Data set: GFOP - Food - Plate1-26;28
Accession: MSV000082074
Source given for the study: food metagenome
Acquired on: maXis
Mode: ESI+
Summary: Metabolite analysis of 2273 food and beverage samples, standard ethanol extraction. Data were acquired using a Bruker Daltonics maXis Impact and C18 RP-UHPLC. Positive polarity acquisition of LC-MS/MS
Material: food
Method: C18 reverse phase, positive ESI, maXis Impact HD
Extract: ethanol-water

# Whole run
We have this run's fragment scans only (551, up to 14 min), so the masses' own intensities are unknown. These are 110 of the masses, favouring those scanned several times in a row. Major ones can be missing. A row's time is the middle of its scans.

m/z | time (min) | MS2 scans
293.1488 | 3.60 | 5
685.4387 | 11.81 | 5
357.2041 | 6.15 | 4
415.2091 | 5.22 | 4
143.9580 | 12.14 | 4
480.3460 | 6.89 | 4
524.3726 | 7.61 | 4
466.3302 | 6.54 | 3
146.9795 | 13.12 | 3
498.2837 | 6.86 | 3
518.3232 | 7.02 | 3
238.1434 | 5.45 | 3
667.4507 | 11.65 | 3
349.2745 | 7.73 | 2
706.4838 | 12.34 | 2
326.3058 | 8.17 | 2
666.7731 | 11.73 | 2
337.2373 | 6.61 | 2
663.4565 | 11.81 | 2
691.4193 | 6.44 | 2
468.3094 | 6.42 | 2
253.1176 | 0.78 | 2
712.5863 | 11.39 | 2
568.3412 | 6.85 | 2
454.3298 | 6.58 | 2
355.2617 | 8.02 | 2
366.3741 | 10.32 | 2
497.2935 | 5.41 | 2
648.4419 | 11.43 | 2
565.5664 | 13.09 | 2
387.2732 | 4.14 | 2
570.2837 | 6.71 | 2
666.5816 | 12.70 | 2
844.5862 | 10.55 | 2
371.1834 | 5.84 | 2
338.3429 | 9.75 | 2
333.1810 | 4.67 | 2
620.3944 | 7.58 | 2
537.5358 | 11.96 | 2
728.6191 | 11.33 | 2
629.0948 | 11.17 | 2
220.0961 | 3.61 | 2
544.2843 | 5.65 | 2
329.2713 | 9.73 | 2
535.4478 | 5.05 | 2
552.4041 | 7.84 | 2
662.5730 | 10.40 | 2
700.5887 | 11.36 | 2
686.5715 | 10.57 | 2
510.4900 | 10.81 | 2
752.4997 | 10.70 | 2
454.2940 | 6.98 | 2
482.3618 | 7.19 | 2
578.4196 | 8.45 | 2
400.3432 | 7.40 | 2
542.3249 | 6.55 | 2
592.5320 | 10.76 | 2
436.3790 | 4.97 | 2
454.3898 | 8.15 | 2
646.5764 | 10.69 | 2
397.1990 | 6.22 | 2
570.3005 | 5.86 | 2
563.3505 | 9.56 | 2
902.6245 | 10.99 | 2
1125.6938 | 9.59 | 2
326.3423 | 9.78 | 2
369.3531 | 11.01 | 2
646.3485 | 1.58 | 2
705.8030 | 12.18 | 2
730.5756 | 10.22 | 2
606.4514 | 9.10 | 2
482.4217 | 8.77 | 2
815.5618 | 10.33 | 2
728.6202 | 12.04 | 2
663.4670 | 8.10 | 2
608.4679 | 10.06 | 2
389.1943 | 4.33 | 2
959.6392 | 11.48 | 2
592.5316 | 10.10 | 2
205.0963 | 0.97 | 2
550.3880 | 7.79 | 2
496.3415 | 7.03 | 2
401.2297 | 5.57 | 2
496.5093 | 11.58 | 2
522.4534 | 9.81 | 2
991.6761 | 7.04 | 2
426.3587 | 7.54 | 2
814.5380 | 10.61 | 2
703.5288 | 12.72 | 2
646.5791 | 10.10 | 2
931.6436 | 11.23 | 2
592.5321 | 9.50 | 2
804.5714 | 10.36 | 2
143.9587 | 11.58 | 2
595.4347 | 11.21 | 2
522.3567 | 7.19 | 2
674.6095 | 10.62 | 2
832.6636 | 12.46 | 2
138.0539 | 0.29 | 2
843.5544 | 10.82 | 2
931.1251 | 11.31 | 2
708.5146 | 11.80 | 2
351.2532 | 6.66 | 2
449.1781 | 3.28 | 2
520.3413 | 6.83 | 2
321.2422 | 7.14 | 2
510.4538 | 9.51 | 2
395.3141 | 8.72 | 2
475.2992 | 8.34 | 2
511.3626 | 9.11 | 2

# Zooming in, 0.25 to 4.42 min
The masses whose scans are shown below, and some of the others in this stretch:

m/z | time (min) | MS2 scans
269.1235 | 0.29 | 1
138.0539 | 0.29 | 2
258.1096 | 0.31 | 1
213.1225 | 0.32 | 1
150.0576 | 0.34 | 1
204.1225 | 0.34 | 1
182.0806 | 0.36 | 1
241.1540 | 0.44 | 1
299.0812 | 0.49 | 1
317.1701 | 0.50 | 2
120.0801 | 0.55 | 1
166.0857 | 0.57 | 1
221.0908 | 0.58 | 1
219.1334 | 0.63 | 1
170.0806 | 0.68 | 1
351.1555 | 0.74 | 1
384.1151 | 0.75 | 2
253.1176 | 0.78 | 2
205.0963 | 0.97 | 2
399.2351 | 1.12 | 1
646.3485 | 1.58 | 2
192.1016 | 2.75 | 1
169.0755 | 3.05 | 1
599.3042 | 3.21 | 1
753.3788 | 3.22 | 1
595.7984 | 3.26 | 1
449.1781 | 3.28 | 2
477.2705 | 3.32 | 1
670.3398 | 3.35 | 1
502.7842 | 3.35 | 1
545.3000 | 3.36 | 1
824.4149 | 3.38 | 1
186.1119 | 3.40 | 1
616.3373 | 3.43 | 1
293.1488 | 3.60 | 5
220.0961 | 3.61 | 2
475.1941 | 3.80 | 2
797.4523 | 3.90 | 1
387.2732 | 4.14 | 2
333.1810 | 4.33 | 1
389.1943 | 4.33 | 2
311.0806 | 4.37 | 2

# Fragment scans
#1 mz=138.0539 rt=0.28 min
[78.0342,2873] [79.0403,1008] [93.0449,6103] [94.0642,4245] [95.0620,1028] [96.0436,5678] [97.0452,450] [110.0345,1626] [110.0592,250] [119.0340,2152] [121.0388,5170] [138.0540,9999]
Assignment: Tentative composition C7H8NO2+.

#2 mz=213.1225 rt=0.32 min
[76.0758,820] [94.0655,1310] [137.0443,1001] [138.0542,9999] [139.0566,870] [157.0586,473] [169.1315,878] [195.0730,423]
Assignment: Tentative composition C10H17N2O3+. This scan alone may not settle the call. Estimated probability 0.66.
Annotated peaks:
  138.0542 = C7H8NO2+
  94.0655 = C6H8N+
  76.0758 = C3H10NO+
Chance of each structure for C10H16N2O3 [M+H]+:
  Pro-Pro, O=C(O)C1CCCN1C(=O)C1CCCN1 37%
  not listed 63%

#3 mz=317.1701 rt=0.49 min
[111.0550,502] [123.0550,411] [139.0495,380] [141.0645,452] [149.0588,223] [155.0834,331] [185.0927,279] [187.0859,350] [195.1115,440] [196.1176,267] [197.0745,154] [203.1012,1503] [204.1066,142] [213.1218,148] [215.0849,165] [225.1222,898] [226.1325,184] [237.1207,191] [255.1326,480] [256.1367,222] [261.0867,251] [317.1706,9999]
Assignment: Low-mass fragments fit 139.0495 C6H7N2O2+, 111.0550 C5H7N2O+. Tentative formulas, best first: C14H25N2O6+, score 0.39. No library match.

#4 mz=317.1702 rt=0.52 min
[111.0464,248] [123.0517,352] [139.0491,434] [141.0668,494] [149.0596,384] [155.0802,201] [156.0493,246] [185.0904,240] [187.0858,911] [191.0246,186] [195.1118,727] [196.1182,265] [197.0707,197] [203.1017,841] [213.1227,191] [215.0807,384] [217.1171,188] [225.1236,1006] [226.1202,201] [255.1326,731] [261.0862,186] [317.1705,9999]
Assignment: Low-mass fragments fit 139.0491 C6H7N2O2+. Tentative formulas, best first: C14H25N2O6+, score 0.22. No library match.

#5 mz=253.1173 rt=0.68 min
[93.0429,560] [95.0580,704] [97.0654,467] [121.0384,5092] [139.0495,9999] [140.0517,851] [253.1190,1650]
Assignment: Tentative composition C12H17N2O4+. This scan alone may not settle the call. Estimated probability 0.65.
Annotated peaks:
  253.1190 = C12H17N2O4+ (precursor)
  139.0495 = C6H7N2O2+
  121.0384 = C6H5N2O+
  97.0654 = C6H9O+

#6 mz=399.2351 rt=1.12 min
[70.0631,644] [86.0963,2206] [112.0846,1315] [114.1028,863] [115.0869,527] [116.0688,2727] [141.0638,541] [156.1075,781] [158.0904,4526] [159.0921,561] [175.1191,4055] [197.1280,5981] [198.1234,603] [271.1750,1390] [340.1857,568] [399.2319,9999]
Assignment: Likely formula C17H30N6O5 ([M+H]+, ion C17H31N6O5+). Estimated probability 0.96.
Annotated peaks:
  399.2319 = C17H31N6O5+ (precursor)
  340.1857 = C16H26N3O5+
  271.1750 = C12H23N4O3+
  198.1234 = C9H16N3O2+
  197.1280 = C10H17N2O2+
  175.1191 = C6H15N4O2+
  115.0869 = C5H11N2O+
  114.1028 = C5H12N3+
  86.0963 = C5H12N+
Chance of each structure for C17H30N6O5 [M+H]+:
  CC(C)CC(NC(=O)C1CCC(=O)N1)C(=O)NC(CCCN=C(N)N)C(=O)O 45%
  Pyroglutamylisoleucylarginine, CCC(C)C(NC(=O)C1CCC(=O)N1)C(=O)NC(CCCN=C(N)N)C(=O)O 12%
  not listed 43%

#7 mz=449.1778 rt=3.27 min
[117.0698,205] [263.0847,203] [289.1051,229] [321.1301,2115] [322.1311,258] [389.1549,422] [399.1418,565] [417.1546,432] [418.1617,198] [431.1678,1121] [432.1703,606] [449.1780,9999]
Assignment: Tentative composition C21H30NaO9+. Estimated probability 0.76.
Annotated peaks:
  449.1780 = C21H30NaO9+ (precursor)
  431.1678 = C21H28NaO8+
  389.1549 = C19H26NaO7+
  321.1301 = C15H22NaO6+
  117.0698 = C9H9+

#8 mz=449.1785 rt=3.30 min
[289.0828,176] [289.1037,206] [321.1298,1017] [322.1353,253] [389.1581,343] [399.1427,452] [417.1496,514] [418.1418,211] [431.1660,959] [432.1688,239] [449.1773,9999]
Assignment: Tentative composition C21H30NaO9+. Estimated probability 0.76.
Annotated peaks:
  449.1773 = C21H30NaO9+ (precursor)
  431.1660 = C21H28NaO8+
  417.1496 = C20H26NaO8+
  321.1298 = C15H22NaO6+
  289.1037 = C14H18NaO5+

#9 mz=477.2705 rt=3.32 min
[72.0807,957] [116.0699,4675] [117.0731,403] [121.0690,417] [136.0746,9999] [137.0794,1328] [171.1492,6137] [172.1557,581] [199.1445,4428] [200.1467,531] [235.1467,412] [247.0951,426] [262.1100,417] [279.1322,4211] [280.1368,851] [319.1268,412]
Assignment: Likely formula C24H36N4O6 ([M+H]+, ion C24H37N4O6+). Estimated probability 1.00.
Annotated peaks:
  319.1268 = C16H19N2O5+
  279.1322 = C14H19N2O4+
  247.0951 = C14H15O4+
  235.1467 = C18H19+
  199.1445 = C10H19N2O2+
  171.1492 = C9H19N2O+
  136.0746 = C8H10NO+
  116.0699 = C5H10NO2+
  72.0807 = C4H10N+
Chance of each structure for C24H36N4O6 [M+H]+:
  CC(C)C(N)C(=O)NC(C(=O)NC(Cc1ccc(O)cc1)C(=O)N1CCCC1C(=O)O)C(C)C (in silico) 22%
  not listed 78%

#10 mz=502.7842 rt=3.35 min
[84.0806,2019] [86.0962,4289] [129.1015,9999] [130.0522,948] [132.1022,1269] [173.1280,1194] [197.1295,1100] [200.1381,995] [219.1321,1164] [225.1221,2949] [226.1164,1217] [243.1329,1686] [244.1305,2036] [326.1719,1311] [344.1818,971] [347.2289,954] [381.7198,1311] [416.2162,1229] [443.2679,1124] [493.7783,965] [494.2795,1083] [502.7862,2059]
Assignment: Low-mass fragments fit 132.1022 C6H14NO2+, 86.0962 C5H12N+, 84.0806 C5H10N+. Commonly read as 86.0962 (leucine or isoleucine immonium), 84.0806 (lysine or pipecolate immonium), though other structures fit. Formula: undetermined. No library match.

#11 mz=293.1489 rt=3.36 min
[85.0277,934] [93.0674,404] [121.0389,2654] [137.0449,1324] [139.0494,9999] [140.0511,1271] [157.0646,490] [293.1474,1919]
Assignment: Tentative formulas, best first: C15H21N2O4+, score 0.56. The first would be C15H20N2O4 as [M+H]+. If C15H21N2O4+: fragment formulas: 157.0646 C11H9O+, 139.0494 C6H7N2O2+, 121.0389 C6H5N2O+, 85.0277 C4H5O2+. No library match.

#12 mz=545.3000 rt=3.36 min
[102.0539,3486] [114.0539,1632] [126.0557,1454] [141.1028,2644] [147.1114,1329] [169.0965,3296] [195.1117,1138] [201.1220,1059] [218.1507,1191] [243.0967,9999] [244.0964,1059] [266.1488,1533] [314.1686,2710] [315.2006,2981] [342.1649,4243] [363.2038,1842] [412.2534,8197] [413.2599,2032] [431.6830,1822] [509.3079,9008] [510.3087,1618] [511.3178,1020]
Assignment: Low-mass fragments fit 147.1114 C6H15N2O2+, 114.0539 C5H8NO2+, 102.0539 C4H8NO2+. Formula: undetermined. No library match.

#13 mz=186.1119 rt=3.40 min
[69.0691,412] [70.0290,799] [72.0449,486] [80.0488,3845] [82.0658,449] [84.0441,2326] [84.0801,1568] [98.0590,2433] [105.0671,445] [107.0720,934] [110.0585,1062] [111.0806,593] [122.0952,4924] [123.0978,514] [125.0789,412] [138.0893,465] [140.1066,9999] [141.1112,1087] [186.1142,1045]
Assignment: Likely formula C9H15NO3 ([M+H]+, ion C9H16NO3+). Estimated probability 0.84. Class: Carboxylic acids and derivatives.
Annotated peaks:
  140.1066 = C8H14NO+
  122.0952 = C8H12N+
  111.0806 = C7H11O+
  98.0590 = C5H8NO+
  84.0801 = C5H10N+
  84.0441 = C4H6NO+
  82.0658 = C5H8N+
  80.0488 = C5H6N+
  72.0449 = C3H6NO+
  70.0290 = C3H4NO+
  69.0691 = C5H9+

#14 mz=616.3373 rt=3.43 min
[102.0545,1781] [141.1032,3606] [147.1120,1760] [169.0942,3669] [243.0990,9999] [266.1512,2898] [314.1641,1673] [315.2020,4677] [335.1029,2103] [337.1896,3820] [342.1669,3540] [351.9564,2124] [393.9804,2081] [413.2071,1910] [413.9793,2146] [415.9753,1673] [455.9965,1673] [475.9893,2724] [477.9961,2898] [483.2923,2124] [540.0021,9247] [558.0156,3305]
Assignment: Low-mass fragments fit 147.1120 C6H15N2O2+, 102.0545 C4H8NO2+. Formula: undetermined. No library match.

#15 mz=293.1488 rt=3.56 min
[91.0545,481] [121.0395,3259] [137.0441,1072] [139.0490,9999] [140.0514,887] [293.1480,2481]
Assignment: Low-mass fragments fit 139.0490 C6H7N2O2+. Tentative formulas, best first: C15H21N2O4+, score 0.12. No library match.

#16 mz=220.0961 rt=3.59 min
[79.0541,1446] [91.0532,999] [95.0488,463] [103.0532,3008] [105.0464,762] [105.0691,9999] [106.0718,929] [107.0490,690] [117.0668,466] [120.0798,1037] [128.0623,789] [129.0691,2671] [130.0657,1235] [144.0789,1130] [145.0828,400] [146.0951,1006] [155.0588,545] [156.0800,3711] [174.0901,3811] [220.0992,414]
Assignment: Composition C12H14NO3+; not identified further. Estimated probability 0.99. Class: Carboxylic acids and derivatives.
Annotated peaks:
  174.0901 = C11H12NO+
  156.0800 = C11H10N+
  146.0951 = C10H12N+
  130.0657 = C9H8N+
  129.0691 = C10H9+
  120.0798 = C8H10N+
  107.0490 = C7H7O+
  105.0691 = C8H9+
  103.0532 = C8H7+
  95.0488 = C6H7O+
  91.0532 = C7H7+
  79.0541 = C6H7+

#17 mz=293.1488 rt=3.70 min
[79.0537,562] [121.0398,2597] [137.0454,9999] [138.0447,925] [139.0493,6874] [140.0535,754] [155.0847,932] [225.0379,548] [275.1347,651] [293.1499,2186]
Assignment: Low-mass fragments fit 155.0847 C12H11+, 139.0493 C6H7N2O2+, 79.0537 C6H7+. Formula: undetermined. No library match.

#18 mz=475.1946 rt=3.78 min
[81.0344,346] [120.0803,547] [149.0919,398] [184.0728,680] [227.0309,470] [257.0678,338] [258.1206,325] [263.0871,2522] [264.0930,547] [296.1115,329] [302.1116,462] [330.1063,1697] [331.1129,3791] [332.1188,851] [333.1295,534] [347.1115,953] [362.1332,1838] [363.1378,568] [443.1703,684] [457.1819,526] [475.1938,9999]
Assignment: Precursor loses H2O to 457.1819. Low-mass fragments fit 120.0803 C8H10N+. Formula: undetermined. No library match.

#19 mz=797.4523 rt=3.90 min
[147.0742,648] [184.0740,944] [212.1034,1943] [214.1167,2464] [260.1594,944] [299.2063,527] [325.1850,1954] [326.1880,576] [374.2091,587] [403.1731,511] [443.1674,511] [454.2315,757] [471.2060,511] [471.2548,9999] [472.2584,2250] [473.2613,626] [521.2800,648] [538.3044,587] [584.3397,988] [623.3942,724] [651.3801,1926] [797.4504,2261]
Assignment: Tentative composition C35H61N10O11+. Estimated probability 0.75.
Annotated peaks:
  797.4504 = C35H61N10O11+ (precursor)
  538.3044 = C22H44N5O10+
  454.2315 = C25H32N3O5+
  299.2063 = C14H27N4O3+

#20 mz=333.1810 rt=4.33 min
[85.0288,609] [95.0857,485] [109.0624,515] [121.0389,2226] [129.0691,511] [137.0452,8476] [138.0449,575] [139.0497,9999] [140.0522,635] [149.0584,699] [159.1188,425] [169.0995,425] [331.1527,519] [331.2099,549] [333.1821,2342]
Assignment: Low-mass fragments fit 139.0497 C6H7N2O2+, 129.0691 C10H9+, 85.0288 C4H5O2+. Formula: undetermined. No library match.

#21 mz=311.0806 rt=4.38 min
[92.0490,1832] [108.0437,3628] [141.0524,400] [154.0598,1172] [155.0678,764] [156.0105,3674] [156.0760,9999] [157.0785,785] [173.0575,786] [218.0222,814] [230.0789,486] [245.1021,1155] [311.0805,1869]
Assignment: Likely Sulfadimethoxine, COc1cc(NS(=O)(=O)c2ccc(N)cc2)nc(OC)n1 (C12H14N4O4S, [M+H]+). Estimated probability 0.79. Class: Benzene and substituted derivatives.
Annotated peaks:
  311.0805 = C12H15N4O4S+ (precursor)
  245.1021 = C12H13N4O2+
  218.0222 = C6H8N3O4S+ (piece *S(=O)(=O)Nc1cc(OC)nc(OC)n1)
  156.0760 = C6H10N3O2+ (piece *Nc1cc(OC)nc(OC)n1)
  156.0105 = C6H6NO2S+ (piece *S(=O)(=O)c1ccc(N)cc1)
  154.0598 = C6H8N3O2+ (piece *Nc1cc(OC)nc(OC)n1)
  108.0437 = C6H6NO+
  92.0490 = C6H6N+ (piece *c1ccc(N)cc1)
Chance of each structure for C12H14N4O4S [M+H]+:
  Sulfadimethoxine, COc1cc(NS(=O)(=O)c2ccc(N)cc2)nc(OC)n1 79%
  sulphamoprine, COc1cc(OC)nc(NS(=O)(=O)c2ccc(N)cc2)n1 9%
  Sulfadoxine, COc1ncnc(NS(=O)(=O)c2ccc(N)cc2)c1OC 5%
  not listed 7%

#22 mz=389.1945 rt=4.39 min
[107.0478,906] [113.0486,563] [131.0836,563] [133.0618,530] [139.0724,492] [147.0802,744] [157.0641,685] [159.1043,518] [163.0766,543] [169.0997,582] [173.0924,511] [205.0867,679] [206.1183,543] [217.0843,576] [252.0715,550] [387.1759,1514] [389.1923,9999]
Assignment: Tentative composition C20H30NaO6+. Estimated probability 0.82.
Annotated peaks:
  389.1923 = C20H30NaO6+ (precursor)
  217.0843 = C13H13O3+
  173.0924 = C10H14NaO+
  169.0997 = C13H13+
  157.0641 = C11H9O+
  147.0802 = C10H11O+
  139.0724 = C6H12NaO2+
  133.0618 = C7H10NaO+
  107.0478 = C7H7O+

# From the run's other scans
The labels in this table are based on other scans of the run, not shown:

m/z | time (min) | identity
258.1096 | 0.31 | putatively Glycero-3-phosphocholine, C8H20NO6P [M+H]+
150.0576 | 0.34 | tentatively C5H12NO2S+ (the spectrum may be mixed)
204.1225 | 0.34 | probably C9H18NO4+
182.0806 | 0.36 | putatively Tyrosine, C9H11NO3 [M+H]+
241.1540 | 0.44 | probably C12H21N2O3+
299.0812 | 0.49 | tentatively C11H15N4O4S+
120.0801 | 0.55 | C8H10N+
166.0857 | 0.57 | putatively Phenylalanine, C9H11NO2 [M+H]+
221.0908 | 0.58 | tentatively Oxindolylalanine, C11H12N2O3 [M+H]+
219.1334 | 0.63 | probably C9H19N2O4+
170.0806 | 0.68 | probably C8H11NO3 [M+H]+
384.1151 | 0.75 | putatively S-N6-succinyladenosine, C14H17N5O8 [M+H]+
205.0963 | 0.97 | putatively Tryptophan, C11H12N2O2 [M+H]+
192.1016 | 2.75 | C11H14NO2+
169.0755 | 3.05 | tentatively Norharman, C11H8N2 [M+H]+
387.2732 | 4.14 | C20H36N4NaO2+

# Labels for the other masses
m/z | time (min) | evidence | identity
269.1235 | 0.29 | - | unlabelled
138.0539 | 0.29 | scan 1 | tentatively C7H8NO2+
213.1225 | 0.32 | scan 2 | tentatively C10H17N2O3+
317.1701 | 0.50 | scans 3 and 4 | unlabelled
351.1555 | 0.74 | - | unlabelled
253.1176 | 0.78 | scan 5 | tentatively C12H17N2O4+
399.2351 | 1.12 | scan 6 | probably C17H30N6O5 [M+H]+
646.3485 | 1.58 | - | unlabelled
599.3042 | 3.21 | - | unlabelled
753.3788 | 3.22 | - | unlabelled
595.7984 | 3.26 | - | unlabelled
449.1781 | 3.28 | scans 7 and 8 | tentatively C21H30NaO9+
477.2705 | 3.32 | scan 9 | probably C24H36N4O6 [M+H]+
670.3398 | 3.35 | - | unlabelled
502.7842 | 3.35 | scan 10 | unlabelled
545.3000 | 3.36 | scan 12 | unlabelled
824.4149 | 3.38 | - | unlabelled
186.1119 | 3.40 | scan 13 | probably C9H15NO3 [M+H]+
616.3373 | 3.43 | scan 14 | unlabelled
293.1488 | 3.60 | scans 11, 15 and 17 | unlabelled
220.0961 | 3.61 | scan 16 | C12H14NO3+
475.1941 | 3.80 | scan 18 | unlabelled
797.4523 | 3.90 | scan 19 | tentatively C35H61N10O11+
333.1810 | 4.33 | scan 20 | unlabelled
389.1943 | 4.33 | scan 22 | tentatively C20H30NaO6+
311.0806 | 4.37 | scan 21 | likely Sulfadimethoxine, C12H14N4O4S [M+H]+, often an added standard